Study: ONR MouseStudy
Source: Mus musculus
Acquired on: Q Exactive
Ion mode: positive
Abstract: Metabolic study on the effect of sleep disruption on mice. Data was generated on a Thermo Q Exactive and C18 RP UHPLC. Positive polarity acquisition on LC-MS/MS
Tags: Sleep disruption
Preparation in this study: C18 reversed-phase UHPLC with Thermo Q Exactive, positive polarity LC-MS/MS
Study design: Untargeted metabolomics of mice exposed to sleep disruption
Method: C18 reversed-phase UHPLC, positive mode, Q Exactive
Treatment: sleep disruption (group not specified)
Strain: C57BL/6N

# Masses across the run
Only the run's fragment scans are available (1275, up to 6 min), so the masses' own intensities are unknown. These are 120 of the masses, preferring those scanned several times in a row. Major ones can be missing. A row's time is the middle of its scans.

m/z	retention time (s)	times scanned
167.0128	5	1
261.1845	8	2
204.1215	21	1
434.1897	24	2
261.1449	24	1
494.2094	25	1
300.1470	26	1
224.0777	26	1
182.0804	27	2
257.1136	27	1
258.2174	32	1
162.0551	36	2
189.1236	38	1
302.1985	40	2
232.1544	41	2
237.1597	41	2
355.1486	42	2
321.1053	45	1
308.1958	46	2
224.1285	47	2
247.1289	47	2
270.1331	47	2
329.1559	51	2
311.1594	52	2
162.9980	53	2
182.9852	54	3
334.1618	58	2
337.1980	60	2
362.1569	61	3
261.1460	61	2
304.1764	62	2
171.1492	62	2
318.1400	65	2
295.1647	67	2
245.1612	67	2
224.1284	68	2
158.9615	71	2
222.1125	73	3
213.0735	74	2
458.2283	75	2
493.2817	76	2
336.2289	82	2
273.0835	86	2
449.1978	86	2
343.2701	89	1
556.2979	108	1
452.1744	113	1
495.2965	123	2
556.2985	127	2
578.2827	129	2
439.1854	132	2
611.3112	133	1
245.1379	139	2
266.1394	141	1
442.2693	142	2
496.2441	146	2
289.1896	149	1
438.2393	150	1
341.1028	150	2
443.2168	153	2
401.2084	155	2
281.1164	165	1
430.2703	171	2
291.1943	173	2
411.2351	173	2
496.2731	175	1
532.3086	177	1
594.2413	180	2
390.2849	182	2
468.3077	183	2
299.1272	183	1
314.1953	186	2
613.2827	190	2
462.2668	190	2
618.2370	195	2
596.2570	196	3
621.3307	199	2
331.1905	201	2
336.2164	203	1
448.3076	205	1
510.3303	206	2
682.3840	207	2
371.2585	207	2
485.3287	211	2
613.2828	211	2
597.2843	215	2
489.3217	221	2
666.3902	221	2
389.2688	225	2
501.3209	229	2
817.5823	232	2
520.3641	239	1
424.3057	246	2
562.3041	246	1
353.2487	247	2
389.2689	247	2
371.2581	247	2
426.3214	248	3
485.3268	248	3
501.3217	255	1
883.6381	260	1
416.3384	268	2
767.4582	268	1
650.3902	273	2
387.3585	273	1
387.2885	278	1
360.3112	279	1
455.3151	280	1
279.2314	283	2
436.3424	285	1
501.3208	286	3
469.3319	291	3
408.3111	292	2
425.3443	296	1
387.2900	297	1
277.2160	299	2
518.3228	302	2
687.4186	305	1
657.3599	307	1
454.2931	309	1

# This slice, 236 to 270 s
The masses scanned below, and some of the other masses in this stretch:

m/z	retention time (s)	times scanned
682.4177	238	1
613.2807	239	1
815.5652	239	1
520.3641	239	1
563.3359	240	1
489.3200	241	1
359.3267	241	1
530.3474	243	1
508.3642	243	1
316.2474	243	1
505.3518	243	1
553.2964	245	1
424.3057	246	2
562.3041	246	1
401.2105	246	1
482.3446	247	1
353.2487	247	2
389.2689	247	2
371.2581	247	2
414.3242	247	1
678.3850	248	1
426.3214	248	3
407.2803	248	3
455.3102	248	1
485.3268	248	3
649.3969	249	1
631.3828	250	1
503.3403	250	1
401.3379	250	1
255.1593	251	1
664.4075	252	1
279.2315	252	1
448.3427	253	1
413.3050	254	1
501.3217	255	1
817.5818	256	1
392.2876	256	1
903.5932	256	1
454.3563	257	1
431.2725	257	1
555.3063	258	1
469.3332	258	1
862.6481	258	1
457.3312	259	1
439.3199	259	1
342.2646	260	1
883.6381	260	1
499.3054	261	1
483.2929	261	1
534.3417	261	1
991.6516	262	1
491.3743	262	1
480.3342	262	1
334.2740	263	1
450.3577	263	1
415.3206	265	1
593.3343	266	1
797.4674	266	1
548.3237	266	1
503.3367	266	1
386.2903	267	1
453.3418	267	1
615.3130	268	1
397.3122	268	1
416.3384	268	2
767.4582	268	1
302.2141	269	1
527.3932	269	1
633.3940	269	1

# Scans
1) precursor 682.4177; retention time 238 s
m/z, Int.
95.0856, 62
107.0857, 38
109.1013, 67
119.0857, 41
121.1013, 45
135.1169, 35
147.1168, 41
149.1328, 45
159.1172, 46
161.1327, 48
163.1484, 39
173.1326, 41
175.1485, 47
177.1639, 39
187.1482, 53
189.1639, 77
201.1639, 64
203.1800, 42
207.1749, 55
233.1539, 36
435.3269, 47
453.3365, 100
[M+NH4]+ of C36H56O11; a weak lead is CC1(C)CCC2(C(=O)O)CCC3(C)C(=CCC4C5(C)CC(O)C(OC6OC(C(=O)O)C(O)C(O)C6O)C(C)(CO)C5CCC43C)C2C1 or something close to it. Confidence 0.52.
Fragment ions: 453.3365 C30H45O3+; 233.1539 C15H21O2+; 207.1749 C14H23O+; 203.1800 C15H23+; 201.1639 C15H21+; 189.1639 C14H21+; 187.1482 C14H19+; 177.1639 C13H21+; 175.1485 C13H19+; 173.1326 C13H17+; 163.1484 C12H19+; 161.1327 C12H17+; 159.1172 C12H15+; 149.1328 C11H17+; 147.1168 C11H15+; 135.1169 C10H15+; 119.0857 C9H11+; 109.1013 C8H13+; 107.0857 C8H11+; 95.0856 C7H11+

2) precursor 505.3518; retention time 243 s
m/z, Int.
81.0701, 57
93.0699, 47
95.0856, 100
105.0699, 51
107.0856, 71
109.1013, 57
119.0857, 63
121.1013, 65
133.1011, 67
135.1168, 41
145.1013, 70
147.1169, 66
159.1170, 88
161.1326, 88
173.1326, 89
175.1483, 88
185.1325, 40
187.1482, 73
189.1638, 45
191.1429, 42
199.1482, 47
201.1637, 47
Likely formula C30H48O6 ([M+H]+, ion C30H49O6+). Confidence 0.98.
Structure candidates for C30H48O6 [M+H]+, most likely first: Myrianthic acid, CC1CCC2(C(=O)O)CCC3(C)C(=CCC4C5(C)CC(O)C(O)C(C)(CO)C5CCC43C)C2C1(C)O 0.07; CC1(C)CCC23C(=O)OC4(CCC5C6(C)CC(O)C(O)C(C)(CO)C6CCC5(C)C4(C)CC2O)C3C1 0.05; none of these 0.88
Fragment ions: 201.1637 C15H21+; 199.1482 C15H19+; 191.1429 C13H19O+; 189.1638 C14H21+; 187.1482 C14H19+; 185.1325 C14H17+; 175.1483 C13H19+; 173.1326 C13H17+; 161.1326 C12H17+; 159.1170 C12H15+; 147.1169 C11H15+; 145.1013 C11H13+; 135.1168 C10H15+; 119.0857 C9H11+; 109.1013 C8H13+; 107.0856 C8H11+; 105.0699 C8H9+; 95.0856 C7H11+; 93.0699 C7H9+; 81.0701 C6H9+

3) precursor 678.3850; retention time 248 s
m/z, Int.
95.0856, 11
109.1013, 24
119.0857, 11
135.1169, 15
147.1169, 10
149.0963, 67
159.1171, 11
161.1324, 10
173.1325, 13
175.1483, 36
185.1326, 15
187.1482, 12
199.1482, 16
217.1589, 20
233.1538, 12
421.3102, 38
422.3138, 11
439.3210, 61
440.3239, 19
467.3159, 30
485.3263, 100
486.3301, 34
The ion is C36H56NO11+. Confidence 0.96.
Fragment ions: 485.3263 C30H45O5+ (loss of C6H11NO6); 467.3159 C30H43O4+; 439.3210 C29H43O3+; 421.3102 C29H41O2+; 233.1538 C15H21O2+; 217.1589 C15H21O+; 199.1482 C15H19+; 187.1482 C14H19+; 185.1326 C14H17+; 175.1483 C13H19+; 173.1325 C13H17+; 161.1324 C12H17+; 159.1171 C12H15+; 149.0963 C10H13O+; 147.1169 C11H15+; 135.1169 C10H15+; 119.0857 C9H11+; 109.1013 C8H13+; 95.0856 C7H11+

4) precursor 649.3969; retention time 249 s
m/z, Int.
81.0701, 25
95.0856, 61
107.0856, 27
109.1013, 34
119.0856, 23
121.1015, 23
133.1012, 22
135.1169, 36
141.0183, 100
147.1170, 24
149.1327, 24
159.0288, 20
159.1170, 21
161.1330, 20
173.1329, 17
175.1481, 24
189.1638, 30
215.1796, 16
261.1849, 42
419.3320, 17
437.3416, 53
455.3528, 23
[M+H]+ of C36H56O10; a weak lead is CC1(C)CCC2(C(=O)O)CCC3(C)C(=CCC4C5(C)CC(O)C(OC6OC(C(=O)O)C(O)C(O)C6O)C(C)(C)C5CCC43C)C2C1 or something close to it. Confidence 0.51.
Fragment ions: 455.3528 C30H47O3+ (loss of C6H10O7); 437.3416 C30H45O2+; 419.3320 C30H43O+; 261.1849 C17H25O2+; 215.1796 C16H23+; 189.1638 C14H21+; 175.1481 C13H19+; 173.1329 C13H17+; 161.1330 C12H17+; 159.1170 C12H15+; 159.0288 C6H7O5+; 149.1327 C11H17+; 147.1170 C11H15+; 141.0183 C6H5O4+; 135.1169 C10H15+; 119.0856 C9H11+; 109.1013 C8H13+; 107.0856 C8H11+; 95.0856 C7H11+; 81.0701 C6H9+

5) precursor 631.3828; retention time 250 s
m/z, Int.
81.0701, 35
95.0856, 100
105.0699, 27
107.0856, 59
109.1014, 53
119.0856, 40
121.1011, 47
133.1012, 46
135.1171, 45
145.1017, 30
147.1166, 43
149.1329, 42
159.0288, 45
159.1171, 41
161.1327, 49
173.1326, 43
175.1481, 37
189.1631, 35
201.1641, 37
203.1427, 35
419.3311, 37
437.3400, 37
Elutes with scan 4, and together they fit one molecule, C36H56O10, as [M+H]+ there and [M+H-H2O]+ here. So this ion is probably C36H55O9+.
Fragment ions: 437.3400 C30H45O2+ (loss of C6H10O7); 201.1641 C15H21+; 189.1631 C14H21+; 175.1481 C13H19+; 173.1326 C13H17+; 161.1327 C12H17+; 159.1171 C12H15+; 149.1329 C11H17+; 147.1166 C11H15+; 145.1017 C11H13+; 135.1171 C10H15+; 119.0856 C9H11+; 109.1014 C8H13+; 107.0856 C8H11+; 105.0699 C8H9+; 95.0856 C7H11+; 81.0701 C6H9+

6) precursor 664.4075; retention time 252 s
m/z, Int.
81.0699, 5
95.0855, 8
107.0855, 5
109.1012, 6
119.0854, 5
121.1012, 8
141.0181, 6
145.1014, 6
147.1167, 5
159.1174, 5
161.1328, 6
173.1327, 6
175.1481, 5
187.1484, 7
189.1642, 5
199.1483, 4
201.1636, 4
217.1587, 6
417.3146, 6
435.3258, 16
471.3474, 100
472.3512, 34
Tentative composition C36H58NO10+. Confidence 0.53.
Fragment ions: 471.3474 C30H47O4+ (loss of C6H11NO6); 435.3258 C30H43O2+; 217.1587 C15H21O+; 201.1636 C15H21+; 199.1483 C15H19+; 189.1642 C14H21+; 187.1484 C14H19+; 175.1481 C13H19+; 173.1327 C13H17+; 161.1328 C12H17+; 159.1174 C12H15+; 147.1167 C11H15+; 145.1014 C11H13+; 141.0181 C6H5O4+; 119.0854 C9H11+; 109.1012 C8H13+; 107.0855 C8H11+; 95.0855 C7H11+; 81.0699 C6H9+

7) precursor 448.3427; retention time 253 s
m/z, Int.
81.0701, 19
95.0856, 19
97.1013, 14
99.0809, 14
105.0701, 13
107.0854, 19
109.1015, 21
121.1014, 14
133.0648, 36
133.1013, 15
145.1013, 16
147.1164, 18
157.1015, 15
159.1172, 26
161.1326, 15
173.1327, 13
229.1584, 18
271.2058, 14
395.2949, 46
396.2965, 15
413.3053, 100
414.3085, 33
[M+NH4]+ of C27H42O4; a weak lead is CC(CCCC(C)C1CCC2C3C(O)CC4=CC(=O)CCC4(C)C3CCC12C)C(=O)O or something close to it. Confidence 0.58. Class: Steroids and steroid derivatives.
Structure candidates for C27H42O4 [M+NH4]+, most likely first: CC(CCCC(C)C1CCC2C3C(O)CC4=CC(=O)CCC4(C)C3CCC12C)C(=O)O 0.28; none of these 0.72
Fragment ions: 413.3053 C27H41O3+ (loss of H2O + NH3); 395.2949 C27H39O2+ (loss of 2 H2O + NH3); 271.2058 C19H27O+ (loss of C8H19NO3); 229.1584 C16H21O+; 173.1327 C13H17+; 161.1326 C12H17+; 159.1172 C12H15+; 157.1015 C12H13+; 147.1164 C11H15+; 145.1013 C11H13+; 133.0648 C9H9O+; 109.1015 C8H13+; 107.0854 C8H11+; 105.0701 C8H9+; 99.0809 C6H11O+; 97.1013 C7H13+; 95.0856 C7H11+; 81.0701 C6H9+

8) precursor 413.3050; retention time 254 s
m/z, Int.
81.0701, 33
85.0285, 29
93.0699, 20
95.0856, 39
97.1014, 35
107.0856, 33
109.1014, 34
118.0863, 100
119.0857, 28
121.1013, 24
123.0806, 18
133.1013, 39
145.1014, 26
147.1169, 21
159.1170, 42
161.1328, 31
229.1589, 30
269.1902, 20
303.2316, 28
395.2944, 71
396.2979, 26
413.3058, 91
Elutes with scan 7, and together they fit one molecule, C27H42O4, as [M+NH4]+ there and [M+H-H2O]+ here. So this ion is probably C27H41O3+.
Fragment ions: 413.3058 C27H41O3+ (precursor); 395.2944 C27H39O2+ (loss of H2O); 303.2316 C20H31O2+ (loss of C7H10O); 269.1902 C19H25O+ (loss of C8H16O2); 229.1589 C16H21O+ (loss of C11H20O2); 161.1328 C12H17+; 159.1170 C12H15+; 147.1169 C11H15+; 145.1014 C11H13+; 123.0806 C8H11O+; 119.0857 C9H11+; 109.1014 C8H13+; 107.0856 C8H11+; 97.1014 C7H13+; 95.0856 C7H11+; 93.0699 C7H9+; 85.0285 C4H5O2+; 81.0701 C6H9+

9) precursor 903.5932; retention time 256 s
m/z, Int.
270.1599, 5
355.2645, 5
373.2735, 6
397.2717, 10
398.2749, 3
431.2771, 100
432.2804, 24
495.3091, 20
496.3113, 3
Tentative composition C50H83N2O12+. This ion alone may not settle the call. Confidence 0.70.
Fragment ions: 373.2735 C24H37O3+; 355.2645 C24H35O2+

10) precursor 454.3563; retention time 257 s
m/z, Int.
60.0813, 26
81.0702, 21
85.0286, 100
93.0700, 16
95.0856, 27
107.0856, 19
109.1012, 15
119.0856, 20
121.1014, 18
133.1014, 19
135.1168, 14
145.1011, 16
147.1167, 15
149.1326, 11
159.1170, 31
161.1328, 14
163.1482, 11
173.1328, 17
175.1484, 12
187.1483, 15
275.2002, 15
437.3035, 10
A weak lead: CAR 19:2;O, C26H47NO5, [M+H]+. Confidence 0.56.
Fragment ions: 187.1483 C14H19+; 175.1484 C13H19+; 173.1328 C13H17+; 163.1482 C12H19+; 161.1328 C12H17+; 159.1170 C12H15+; 149.1326 C11H17+; 147.1167 C11H15+; 145.1011 C11H13+; 135.1168 C10H15+; 119.0856 C9H11+; 109.1012 C8H13+; 107.0856 C8H11+; 95.0856 C7H11+; 93.0700 C7H9+; 85.0286 C4H5O2+; 81.0702 C6H9+; 60.0813 C3H10N+

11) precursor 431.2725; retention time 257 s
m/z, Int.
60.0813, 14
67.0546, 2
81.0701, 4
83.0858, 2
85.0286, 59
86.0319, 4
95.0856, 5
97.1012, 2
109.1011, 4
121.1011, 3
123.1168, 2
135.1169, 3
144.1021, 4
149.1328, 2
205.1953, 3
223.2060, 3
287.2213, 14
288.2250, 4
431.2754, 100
Fragments with one fitting formula: 109.1011 C8H13+, 95.0856 C7H11+, 85.0286 C4H5O2+, 81.0701 C6H9+, 60.0813 C3H10N+.

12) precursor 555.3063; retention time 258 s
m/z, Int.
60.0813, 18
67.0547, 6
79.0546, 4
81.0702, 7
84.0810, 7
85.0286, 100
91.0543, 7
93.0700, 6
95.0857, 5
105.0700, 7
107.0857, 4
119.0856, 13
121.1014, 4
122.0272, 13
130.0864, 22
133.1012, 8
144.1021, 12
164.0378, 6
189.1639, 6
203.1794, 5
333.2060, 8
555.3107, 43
Fragments with one fitting formula: 119.0856 C9H11+, 105.0700 C8H9+, 95.0857 C7H11+, 93.0700 C7H9+, 91.0543 C7H7+, 85.0286 C4H5O2+, 84.0810 C5H10N+, 81.0702 C6H9+, 67.0547 C5H7+, 60.0813 C3H10N+. Formula candidates: C31H43N2O7+, score 0.12.

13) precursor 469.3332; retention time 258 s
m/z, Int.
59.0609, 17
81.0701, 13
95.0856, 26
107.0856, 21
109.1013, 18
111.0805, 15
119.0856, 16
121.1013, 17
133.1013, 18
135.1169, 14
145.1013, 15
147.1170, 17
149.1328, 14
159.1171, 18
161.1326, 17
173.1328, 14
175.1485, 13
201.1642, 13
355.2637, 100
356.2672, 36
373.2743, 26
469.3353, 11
The ion is C30H45O4+. A better scan would help confirm this. Confidence 0.96.
Fragment ions: 469.3353 C30H45O4+ (precursor); 373.2743 C24H37O3+ (loss of C6H8O); 355.2637 C24H35O2+ (loss of C6H10O2); 201.1642 C15H21+; 175.1485 C13H19+; 173.1328 C13H17+; 161.1326 C12H17+; 159.1171 C12H15+; 149.1328 C11H17+; 147.1170 C11H15+; 145.1013 C11H13+; 135.1169 C10H15+; 119.0856 C9H11+; 111.0805 C7H11O+; 109.1013 C8H13+; 107.0856 C8H11+; 95.0856 C7H11+; 81.0701 C6H9+

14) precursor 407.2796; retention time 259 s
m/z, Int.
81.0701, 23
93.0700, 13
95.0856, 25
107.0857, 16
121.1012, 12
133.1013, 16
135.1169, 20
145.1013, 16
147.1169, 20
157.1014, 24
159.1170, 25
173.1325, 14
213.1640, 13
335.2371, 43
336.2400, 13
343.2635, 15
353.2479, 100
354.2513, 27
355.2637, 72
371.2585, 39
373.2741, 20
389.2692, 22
C24H38O5, [M+H]+: CC(CCC(=O)O)C1CCC2C3C(=O)C(O)C4CC(O)CCC4(C)C3CCC12C or an isomer (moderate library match).
Fragment ions: 389.2692 C24H37O4+ (loss of H2O); 371.2585 C24H35O3+ (loss of 2 H2O); 353.2479 C24H33O2+ (loss of 3 H2O); 343.2635 C23H35O2+ (loss of CH2O2 + H2O); 335.2371 C24H31O+; 173.1325 C13H17+; 159.1170 C12H15+; 157.1014 C12H13+; 147.1169 C11H15+; 145.1013 C11H13+; 135.1169 C10H15+; 107.0857 C8H11+; 95.0856 C7H11+; 93.0700 C7H9+; 81.0701 C6H9+

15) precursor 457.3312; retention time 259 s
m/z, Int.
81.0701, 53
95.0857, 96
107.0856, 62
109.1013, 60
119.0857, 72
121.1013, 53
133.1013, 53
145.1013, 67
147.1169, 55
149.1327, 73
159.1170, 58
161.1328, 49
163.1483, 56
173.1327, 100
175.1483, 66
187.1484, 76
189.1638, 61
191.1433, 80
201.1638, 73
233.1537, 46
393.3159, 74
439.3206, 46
Level 3: related to the [M+H-H2O]+ ion of Asiatic Acid, CC1CCC2(C(=O)O)CCC3(C)C(=CCC4C5(C)CC(O)C(O)C(C)(CO)C5CCC43C)C2C1C, with -CH2 (-14.0157 Da). Ion formula C29H45O4+. The formula is firmer than the structure.
Fragment ions: 439.3206 C29H43O3+ (loss of H2O); 393.3159 C28H41O+ (loss of CH2O2 + H2O); 233.1537 C15H21O2+; 201.1638 C15H21+; 191.1433 C13H19O+; 189.1638 C14H21+; 187.1484 C14H19+; 175.1483 C13H19+; 173.1327 C13H17+; 163.1483 C12H19+; 161.1328 C12H17+; 159.1170 C12H15+; 149.1327 C11H17+; 147.1169 C11H15+; 145.1013 C11H13+; 119.0857 C9H11+; 109.1013 C8H13+; 107.0856 C8H11+; 95.0857 C7H11+; 81.0701 C6H9+

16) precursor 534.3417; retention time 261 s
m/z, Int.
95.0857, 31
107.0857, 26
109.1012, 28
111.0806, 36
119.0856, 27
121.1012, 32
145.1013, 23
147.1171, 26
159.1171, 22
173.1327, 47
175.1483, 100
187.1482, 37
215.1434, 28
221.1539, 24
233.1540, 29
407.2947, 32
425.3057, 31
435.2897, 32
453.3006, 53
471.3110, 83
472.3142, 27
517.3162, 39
Likely formula C30H44O7 ([M+NH4]+, ion C30H48NO7+). Confidence 0.74.
Fragment ions: 517.3162 C30H45O7+ (loss of NH3); 471.3110 C29H43O5+ (loss of CH5NO2); 453.3006 C29H41O4+; 435.2897 C29H39O3+; 425.3057 C28H41O3+ (loss of C2H7NO4); 407.2947 C28H39O2+; 233.1540 C15H21O2+; 221.1539 C14H21O2+; 215.1434 C15H19O+; 187.1482 C14H19+; 175.1483 C13H19+; 173.1327 C13H17+; 159.1171 C12H15+; 147.1171 C11H15+; 145.1013 C11H13+; 119.0856 C9H11+; 111.0806 C7H11O+; 109.1012 C8H13+; 107.0857 C8H11+; 95.0857 C7H11+

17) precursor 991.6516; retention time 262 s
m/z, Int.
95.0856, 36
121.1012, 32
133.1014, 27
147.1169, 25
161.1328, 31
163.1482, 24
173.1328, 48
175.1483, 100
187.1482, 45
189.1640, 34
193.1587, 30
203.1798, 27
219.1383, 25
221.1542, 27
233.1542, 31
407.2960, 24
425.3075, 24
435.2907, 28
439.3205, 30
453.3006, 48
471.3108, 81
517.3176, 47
Fragments with one fitting formula: 173.1328 C13H17+, 163.1482 C12H19+, 161.1328 C12H17+, 147.1169 C11H15+, 95.0856 C7H11+.

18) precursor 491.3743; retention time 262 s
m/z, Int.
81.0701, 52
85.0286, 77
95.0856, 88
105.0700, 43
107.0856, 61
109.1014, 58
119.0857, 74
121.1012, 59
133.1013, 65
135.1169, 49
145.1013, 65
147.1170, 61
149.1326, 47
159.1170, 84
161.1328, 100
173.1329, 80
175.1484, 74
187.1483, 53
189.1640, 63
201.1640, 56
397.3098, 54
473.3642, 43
Level 3: related to the [M+H-H2O]+ ion of Panaxatriol, CC1(C)CCCC(C)(C2CCC3(C)C2C(O)CC2C4(C)CCC(O)C(C)(C)C4C(O)CC23C)O1, with +O2 (+31.9898 Da). That gives C30H51O5+. The formula is firmer than the structure.
Fragment ions: 473.3642 C30H49O4+ (loss of H2O); 201.1640 C15H21+; 189.1640 C14H21+; 187.1483 C14H19+; 175.1484 C13H19+; 173.1329 C13H17+; 161.1328 C12H17+; 159.1170 C12H15+; 149.1326 C11H17+; 147.1170 C11H15+; 145.1013 C11H13+; 135.1169 C10H15+; 119.0857 C9H11+; 109.1014 C8H13+; 107.0856 C8H11+; 105.0700 C8H9+; 95.0856 C7H11+; 81.0701 C6H9+

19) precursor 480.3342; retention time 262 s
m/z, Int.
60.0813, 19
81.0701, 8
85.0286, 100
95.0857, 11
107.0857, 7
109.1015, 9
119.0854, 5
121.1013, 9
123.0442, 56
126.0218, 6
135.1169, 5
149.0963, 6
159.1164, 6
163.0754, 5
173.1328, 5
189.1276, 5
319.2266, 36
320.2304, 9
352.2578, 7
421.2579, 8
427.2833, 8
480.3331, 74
acylcarnitine; CAR 20:4;O2; C27H45NO6; [M+H]+. Only the carbons, unsaturation and extra oxygens of the chain are known.
Fragment ions: 480.3331 C27H46NO6+ (precursor); 427.2833 C27H39O4+ (loss of 2 H2O + NH3); 421.2579 C24H37O6+ (loss of C3H9N); 319.2266 C20H31O3+ (loss of C7H15NO3); 189.1276 C13H17O+; 173.1328 C13H17+; 163.0754 C10H11O2+; 159.1164 C12H15+; 149.0963 C10H13O+; 135.1169 C10H15+; 123.0442 C7H7O2+; 119.0854 C9H11+; 109.1015 C8H13+; 107.0857 C8H11+; 95.0857 C7H11+; 85.0286 C4H5O2+; 81.0701 C6H9+; 60.0813 C3H10N+

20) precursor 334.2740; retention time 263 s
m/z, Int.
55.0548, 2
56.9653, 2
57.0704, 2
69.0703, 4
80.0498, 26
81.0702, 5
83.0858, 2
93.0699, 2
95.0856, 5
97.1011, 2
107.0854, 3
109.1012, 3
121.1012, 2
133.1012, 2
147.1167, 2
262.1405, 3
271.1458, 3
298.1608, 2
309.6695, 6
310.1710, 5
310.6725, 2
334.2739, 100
[M]+ of C21H36NO2; a weak lead is 16-pyridin-1-ium-1-ylhexadecanoic acid, O=C(O)CCCCCCCCCCCCCCC[n+]1ccccc1 or something close to it. Confidence 0.59.
Fragment ions: 334.2739 C21H36NO2+ (precursor); 147.1167 C11H15+ (loss of C10H21NO2); 109.1012 C8H13+; 107.0854 C8H11+; 97.1011 C7H13+; 95.0856 C7H11+; 93.0699 C7H9+; 83.0858 C6H11+; 81.0702 C6H9+; 80.0498 C5H6N+; 69.0703 C5H9+; 57.0704 C4H9+; 55.0548 C4H7+

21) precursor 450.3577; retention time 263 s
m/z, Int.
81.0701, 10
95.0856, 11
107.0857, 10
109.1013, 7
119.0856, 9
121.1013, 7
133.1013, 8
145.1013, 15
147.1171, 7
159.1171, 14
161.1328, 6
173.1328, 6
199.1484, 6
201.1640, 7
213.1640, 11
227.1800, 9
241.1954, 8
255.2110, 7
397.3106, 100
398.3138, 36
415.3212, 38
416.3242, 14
Likely formula C27H44O4 ([M+NH4]+, ion C27H48NO4+). Confidence 0.90. Class: Steroids and steroid derivatives.
Structure candidates for C27H44O4 [M+NH4]+, most likely first: 3beta,7alpha-Dihydroxy-5-cholestenoate, CC(CCCC(C)C1CCC2C3C(O)C=C4CC(O)CCC4(C)C3CCC12C)C(=O)O 0.17; CC(CCCC(C)C1CCC2C3=CCC4CC(O)CCC4(C)C3CC(O)C21C)C(=O)O (in silico) 0.03; none of these 0.80
Fragment ions: 415.3212 C27H43O3+ (loss of H2O + NH3); 397.3106 C27H41O2+ (loss of 2 H2O + NH3); 241.1954 C18H25+; 227.1800 C17H23+; 213.1640 C16H21+; 201.1640 C15H21+; 199.1484 C15H19+; 173.1328 C13H17+; 161.1328 C12H17+; 159.1171 C12H15+; 147.1171 C11H15+; 145.1013 C11H13+; 119.0856 C9H11+; 109.1013 C8H13+; 107.0857 C8H11+; 95.0856 C7H11+; 81.0701 C6H9+

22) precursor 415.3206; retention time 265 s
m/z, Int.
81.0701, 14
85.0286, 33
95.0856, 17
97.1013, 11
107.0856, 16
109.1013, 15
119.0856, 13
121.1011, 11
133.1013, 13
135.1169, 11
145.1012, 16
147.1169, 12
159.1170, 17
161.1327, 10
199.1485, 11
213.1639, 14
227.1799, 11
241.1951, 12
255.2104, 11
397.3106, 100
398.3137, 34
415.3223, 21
Comes out with scan 21, and the two masses fit one molecule, C27H44O4, as [M+NH4]+ there and [M+H-H2O]+ here. Going by this scan only: Likely trihydroxycholestanoic acid, CC(CCCC(C)C1CCC2C3C(O)CC4CC(O)CCC4(C)C3CC(O)C12C)C(=O)O or a close isomer (C27H46O5, [M+H-2H2O]+). Confidence 0.82.
Structure candidates for C27H46O5 [M+H-2H2O]+, most likely first: trihydroxycholestanoic acid, CC(CCCC(C)C1CCC2C3C(O)CC4CC(O)CCC4(C)C3CC(O)C12C)C(=O)O 0.21; CC(CCCC(C)C1CC(O)C2C3C(O)CC4CC(O)CCC4(C)C3CCC12C)C(=O)O 0.06; CCC1C(O)C2C(CC(O)C3(C)C(C(C)CC(C)C(=O)O)CCC23)C2(C)CCC(O)CC12 0.04; none of these 0.69
Fragment ions: 415.3223 C27H43O3+ (precursor); 397.3106 C27H41O2+ (loss of H2O); 255.2104 C19H27+ (loss of C8H16O3); 241.1951 C18H25+ (loss of C9H18O3); 227.1799 C17H23+ (loss of C10H20O3); 213.1639 C16H21+; 199.1485 C15H19+; 161.1327 C12H17+; 159.1170 C12H15+; 147.1169 C11H15+; 145.1012 C11H13+; 135.1169 C10H15+; 119.0856 C9H11+; 109.1013 C8H13+; 107.0856 C8H11+; 97.1013 C7H13+; 95.0856 C7H11+; 85.0286 C4H5O2+; 81.0701 C6H9+

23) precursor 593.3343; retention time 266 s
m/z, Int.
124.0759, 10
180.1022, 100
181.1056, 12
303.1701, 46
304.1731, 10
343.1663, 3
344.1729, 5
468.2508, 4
Tentatively Urobilinogen, CCC1=C(C)C(Cc2[nH]c(Cc3[nH]c(CC4NC(=O)C(C)=C4CC)c(C)c3CCC(=O)O)c(CCC(=O)O)c2C)NC1=O (C33H44N4O6, [M+H]+). Confidence 0.65.
Structure candidates for C33H44N4O6 [M+H]+, most likely first: Urobilinogen, CCC1=C(C)C(Cc2[nH]c(Cc3[nH]c(CC4NC(=O)C(C)=C4CC)c(C)c3CCC(=O)O)c(CCC(=O)O)c2C)NC1=O 0.65; CCC1=C(C)C(Cc2[nH]c(Cc3[nH]c(CC4NC(=O)C(CC)=C4C)c(C)c3CCC(=O)O)c(CCC(=O)O)c2C)NC1=O 0.06; none of these 0.29
Fragment ions: 303.1701 C17H23N2O3+; 180.1022 C10H14NO2+; 124.0759 C7H10NO+

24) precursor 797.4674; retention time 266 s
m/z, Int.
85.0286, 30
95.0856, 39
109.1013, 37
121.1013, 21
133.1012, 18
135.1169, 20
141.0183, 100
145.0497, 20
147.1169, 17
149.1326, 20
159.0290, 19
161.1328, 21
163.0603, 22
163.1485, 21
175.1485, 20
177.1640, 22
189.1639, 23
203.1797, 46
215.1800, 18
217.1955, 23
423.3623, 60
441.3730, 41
[M+H]+ of C42H68O14; a weak lead is Soyasaponin III, CC1(C)CC(O)C2(C)CCC3(C)C(=CCC4C5(C)CCC(OC6OC(C(=O)O)C(O)C(O)C6OC6OC(CO)C(O)C(O)C6O)C(C)(CO)C5CCC43C)C2C1 or something close to it. Confidence 0.52.
Structure candidates for C42H68O14 [M+H]+, most likely first: Soyasaponin III, CC1(C)CC(O)C2(C)CCC3(C)C(=CCC4C5(C)CCC(OC6OC(C(=O)O)C(O)C(O)C6OC6OC(CO)C(O)C(O)C6O)C(C)(CO)C5CCC43C)C2C1 0.29; none of these 0.71
Fragment ions: 441.3730 C30H49O2+; 423.3623 C30H47O+; 217.1955 C16H25+; 215.1800 C16H23+; 203.1797 C15H23+; 189.1639 C14H21+; 177.1640 C13H21+; 175.1485 C13H19+; 163.1485 C12H19+; 163.0603 C6H11O5+; 161.1328 C12H17+; 159.0290 C6H7O5+; 149.1326 C11H17+; 147.1169 C11H15+; 145.0497 C6H9O4+; 141.0183 C6H5O4+; 135.1169 C10H15+; 109.1013 C8H13+; 95.0856 C7H11+; 85.0286 C4H5O2+

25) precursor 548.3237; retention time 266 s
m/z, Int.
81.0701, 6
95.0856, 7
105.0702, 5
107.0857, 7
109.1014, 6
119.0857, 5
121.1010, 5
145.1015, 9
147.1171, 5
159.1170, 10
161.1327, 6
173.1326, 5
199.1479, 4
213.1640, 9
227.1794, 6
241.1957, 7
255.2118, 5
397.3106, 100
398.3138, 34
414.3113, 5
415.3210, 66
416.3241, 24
Likely formula C27H46O8S ([M+NH4]+, ion C27H50NO8S+).

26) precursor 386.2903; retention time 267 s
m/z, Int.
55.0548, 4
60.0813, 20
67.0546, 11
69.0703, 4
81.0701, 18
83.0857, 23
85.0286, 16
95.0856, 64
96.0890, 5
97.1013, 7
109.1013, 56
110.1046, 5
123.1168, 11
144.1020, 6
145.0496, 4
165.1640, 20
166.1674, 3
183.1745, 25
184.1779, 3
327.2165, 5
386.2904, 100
Likely formula C21H39NO5 ([M+H]+, ion C21H40NO5+). Confidence 0.84.
Fragment ions: 386.2904 C21H40NO5+ (precursor); 327.2165 C18H31O5+ (loss of C3H9N); 183.1745 C12H23O+; 165.1640 C12H21+; 145.0496 C6H9O4+; 144.1020 C7H14NO2+; 123.1168 C9H15+; 109.1013 C8H13+; 97.1013 C7H13+; 95.0856 C7H11+; 85.0286 C4H5O2+; 83.0857 C6H11+; 81.0701 C6H9+; 69.0703 C5H9+; 67.0546 C5H7+; 60.0813 C3H10N+; 55.0548 C4H7+

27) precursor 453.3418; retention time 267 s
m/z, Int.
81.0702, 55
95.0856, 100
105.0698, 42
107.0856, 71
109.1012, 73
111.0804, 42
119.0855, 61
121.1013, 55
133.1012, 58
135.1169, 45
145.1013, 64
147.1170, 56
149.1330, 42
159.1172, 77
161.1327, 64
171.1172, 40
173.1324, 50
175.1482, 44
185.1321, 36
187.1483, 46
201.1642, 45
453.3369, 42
Tentative composition C24H45N4O4+. This spectrum alone may not be enough to confirm it. Confidence 0.58.
Structure candidates for C24H44N4O4 [M+H]+, most likely first: O=C1CCCCCNC(=O)CCCCCNC(=O)CCCCCNC(=O)CCCCCN1 0.24; none of these 0.76
Fragment ions: 201.1642 C15H21+; 187.1483 C14H19+; 185.1321 C14H17+; 175.1482 C13H19+; 173.1324 C13H17+; 171.1172 C13H15+; 161.1327 C12H17+; 159.1172 C12H15+; 149.1330 C11H17+; 147.1170 C11H15+; 145.1013 C11H13+; 135.1169 C10H15+; 119.0855 C9H11+; 111.0804 C7H11O+; 109.1012 C8H13+; 107.0856 C8H11+; 105.0698 C8H9+; 95.0856 C7H11+; 81.0702 C6H9+

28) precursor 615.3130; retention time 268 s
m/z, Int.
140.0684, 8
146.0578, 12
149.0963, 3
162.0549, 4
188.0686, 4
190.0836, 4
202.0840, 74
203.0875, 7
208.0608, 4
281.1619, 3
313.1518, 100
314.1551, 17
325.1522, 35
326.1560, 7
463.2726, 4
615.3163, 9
Appears at about the same time as scan 23, and together they fit one molecule, C33H44N4O6, as [M+H]+ there and [M+Na]+ here. [M+Na]+ of C33H44N4O6, probably Urobilinogen, CCC1=C(C)C(Cc2[nH]c(Cc3[nH]c(CC4NC(=O)C(C)=C4CC)c(C)c3CCC(=O)O)c(CCC(=O)O)c2C)NC1=O. Confidence 0.72.
Structure candidates for C33H44N4O6 [M+Na]+, most likely first: Urobilinogen, CCC1=C(C)C(Cc2[nH]c(Cc3[nH]c(CC4NC(=O)C(C)=C4CC)c(C)c3CCC(=O)O)c(CCC(=O)O)c2C)NC1=O 0.72; CCC1=C(C)C(Cc2[nH]c(Cc3[nH]c(CC4NC(=O)C(CC)=C4C)c(C)c3CCC(=O)O)c(CCC(=O)O)c2C)NC1=O 0.08; none of these 0.20
Fragment ions: 615.3163 C33H44N4NaO6+ (precursor); 208.0608 C10H10NO4+; 202.0840 C10H13NNaO2+; 146.0578 C7H9NNaO+; 140.0684 C5H11NNaO2+

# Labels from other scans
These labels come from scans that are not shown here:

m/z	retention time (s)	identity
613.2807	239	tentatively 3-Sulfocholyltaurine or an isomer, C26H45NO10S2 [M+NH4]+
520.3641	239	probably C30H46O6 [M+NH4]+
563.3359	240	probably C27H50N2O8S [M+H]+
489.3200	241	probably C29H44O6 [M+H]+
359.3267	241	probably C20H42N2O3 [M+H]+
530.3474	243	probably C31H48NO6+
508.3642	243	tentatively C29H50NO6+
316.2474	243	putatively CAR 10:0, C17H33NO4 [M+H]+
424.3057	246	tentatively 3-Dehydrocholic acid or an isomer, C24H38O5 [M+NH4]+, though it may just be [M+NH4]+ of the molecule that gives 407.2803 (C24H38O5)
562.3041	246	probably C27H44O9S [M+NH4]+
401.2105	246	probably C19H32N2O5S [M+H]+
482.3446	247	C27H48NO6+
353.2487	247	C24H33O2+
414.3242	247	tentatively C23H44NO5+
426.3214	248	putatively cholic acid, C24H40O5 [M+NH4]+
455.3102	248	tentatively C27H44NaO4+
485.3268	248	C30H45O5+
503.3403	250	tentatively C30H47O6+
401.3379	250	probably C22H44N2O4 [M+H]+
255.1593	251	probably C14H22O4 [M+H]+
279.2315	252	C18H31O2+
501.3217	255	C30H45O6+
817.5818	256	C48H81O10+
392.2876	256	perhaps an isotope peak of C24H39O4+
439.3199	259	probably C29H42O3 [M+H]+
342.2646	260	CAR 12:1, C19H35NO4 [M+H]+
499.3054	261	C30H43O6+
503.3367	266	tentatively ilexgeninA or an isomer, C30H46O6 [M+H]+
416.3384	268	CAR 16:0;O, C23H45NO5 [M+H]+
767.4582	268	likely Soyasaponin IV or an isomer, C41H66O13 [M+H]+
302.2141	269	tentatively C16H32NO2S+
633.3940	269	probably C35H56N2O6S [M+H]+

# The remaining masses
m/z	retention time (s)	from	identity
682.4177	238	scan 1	tentatively CC1(C)CCC2(C(=O)O)CCC3(C)C(=CCC4C5(C)CC(O)C(OC6OC(C(=O)O)C(O)C(O)C6O)C(C)(CO)C5CCC43C)C2C1 or an isomer, C36H56O11 [M+NH4]+
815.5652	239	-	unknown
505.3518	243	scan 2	probably C30H48O6 [M+H]+
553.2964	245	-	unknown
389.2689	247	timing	probably [M+H-H2O]+ of the molecule that gives 407.2803 (C24H38O5)
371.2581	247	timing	probably [M+H-2H2O]+ of the molecule that gives 407.2803 (C24H38O5)
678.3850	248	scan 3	C36H56NO11+
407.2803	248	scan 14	tentatively CC(CCC(=O)O)C1CCC2C3C(=O)C(O)C4CC(O)CCC4(C)C3CCC12C or an isomer, C24H38O5 [M+H]+
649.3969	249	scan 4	tentatively CC1(C)CCC2(C(=O)O)CCC3(C)C(=CCC4C5(C)CC(O)C(OC6OC(C(=O)O)C(O)C(O)C6O)C(C)(C)C5CCC43C)C2C1 or an isomer, C36H56O10 [M+H]+
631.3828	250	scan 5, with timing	probably [M+H-H2O]+ of the molecule that gives 649.3969 (C36H56O10)
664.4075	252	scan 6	tentatively C36H58NO10+
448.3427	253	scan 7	tentatively CC(CCCC(C)C1CCC2C3C(O)CC4=CC(=O)CCC4(C)C3CCC12C)C(=O)O or an isomer, C27H42O4 [M+NH4]+
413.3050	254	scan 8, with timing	probably [M+H-H2O]+ of the molecule that gives 448.3427 (C27H42O4)
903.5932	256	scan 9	tentatively C50H83N2O12+
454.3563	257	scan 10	tentatively CAR 19:2;O, C26H47NO5 [M+H]+
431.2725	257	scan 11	unknown
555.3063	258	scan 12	unknown
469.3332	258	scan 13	probably C30H45O4+
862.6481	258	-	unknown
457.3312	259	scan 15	C29H45O4+
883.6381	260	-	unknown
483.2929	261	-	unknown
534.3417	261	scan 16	probably C30H44O7 [M+NH4]+
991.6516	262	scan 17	unknown
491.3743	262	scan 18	C30H51O5+
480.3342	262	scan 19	CAR 20:4;O2, C27H45NO6 [M+H]+
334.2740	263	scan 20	tentatively 16-pyridin-1-ium-1-ylhexadecanoic acid or an isomer, C21H36NO2 [M]+
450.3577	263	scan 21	probably C27H44O4 [M+NH4]+
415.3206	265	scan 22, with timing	likely trihydroxycholestanoic acid or an isomer, C27H46O5 [M+H-2H2O]+, though it may just be [M+H-H2O]+ of the molecule that gives 450.3577 (C27H44O4)
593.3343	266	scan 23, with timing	probably [M+H]+ of the molecule that gives 615.3130 (likely Urobilinogen)
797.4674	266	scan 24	tentatively Soyasaponin III or an isomer, C42H68O14 [M+H]+
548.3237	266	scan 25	probably C27H46O8S [M+NH4]+
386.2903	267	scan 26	probably C21H39NO5 [M+H]+
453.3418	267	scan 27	tentatively C24H45N4O4+
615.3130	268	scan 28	likely Urobilinogen, C33H44N4O6 [M+Na]+
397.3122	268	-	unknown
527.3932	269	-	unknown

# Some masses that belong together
- At 248 s, 3 masses probably come from one molecule, tentatively CC(CCC(=O)O)C1CCC2C3C(=O)C(O)C4CC(O)CCC4(C)C3CCC12C or an isomer (C24H38O5): 407.2803 [M+H]+, 389.2689 [M+H-H2O]+ and 371.2581 [M+H-2H2O]+.
- At 249 s, 2 masses probably come from one molecule, tentatively CC1(C)CCC2(C(=O)O)CCC3(C)C(=CCC4C5(C)CC(O)C(OC6OC(C(=O)O)C(O)C(O)C6O)C(C)(C)C5CCC43C)C2C1 or an isomer (C36H56O10): 649.3969 [M+H]+ and 631.3828 [M+H-H2O]+.
- At 253 s, 2 masses probably come from one molecule, tentatively CC(CCCC(C)C1CCC2C3C(O)CC4=CC(=O)CCC4(C)C3CCC12C)C(=O)O or an isomer (C27H42O4): 448.3427 [M+NH4]+ and 413.3050 [M+H-H2O]+.
- At 268 s, 2 masses probably come from one molecule, likely Urobilinogen (C33H44N4O6): 615.3130 [M+Na]+ and 593.3343 [M+H]+.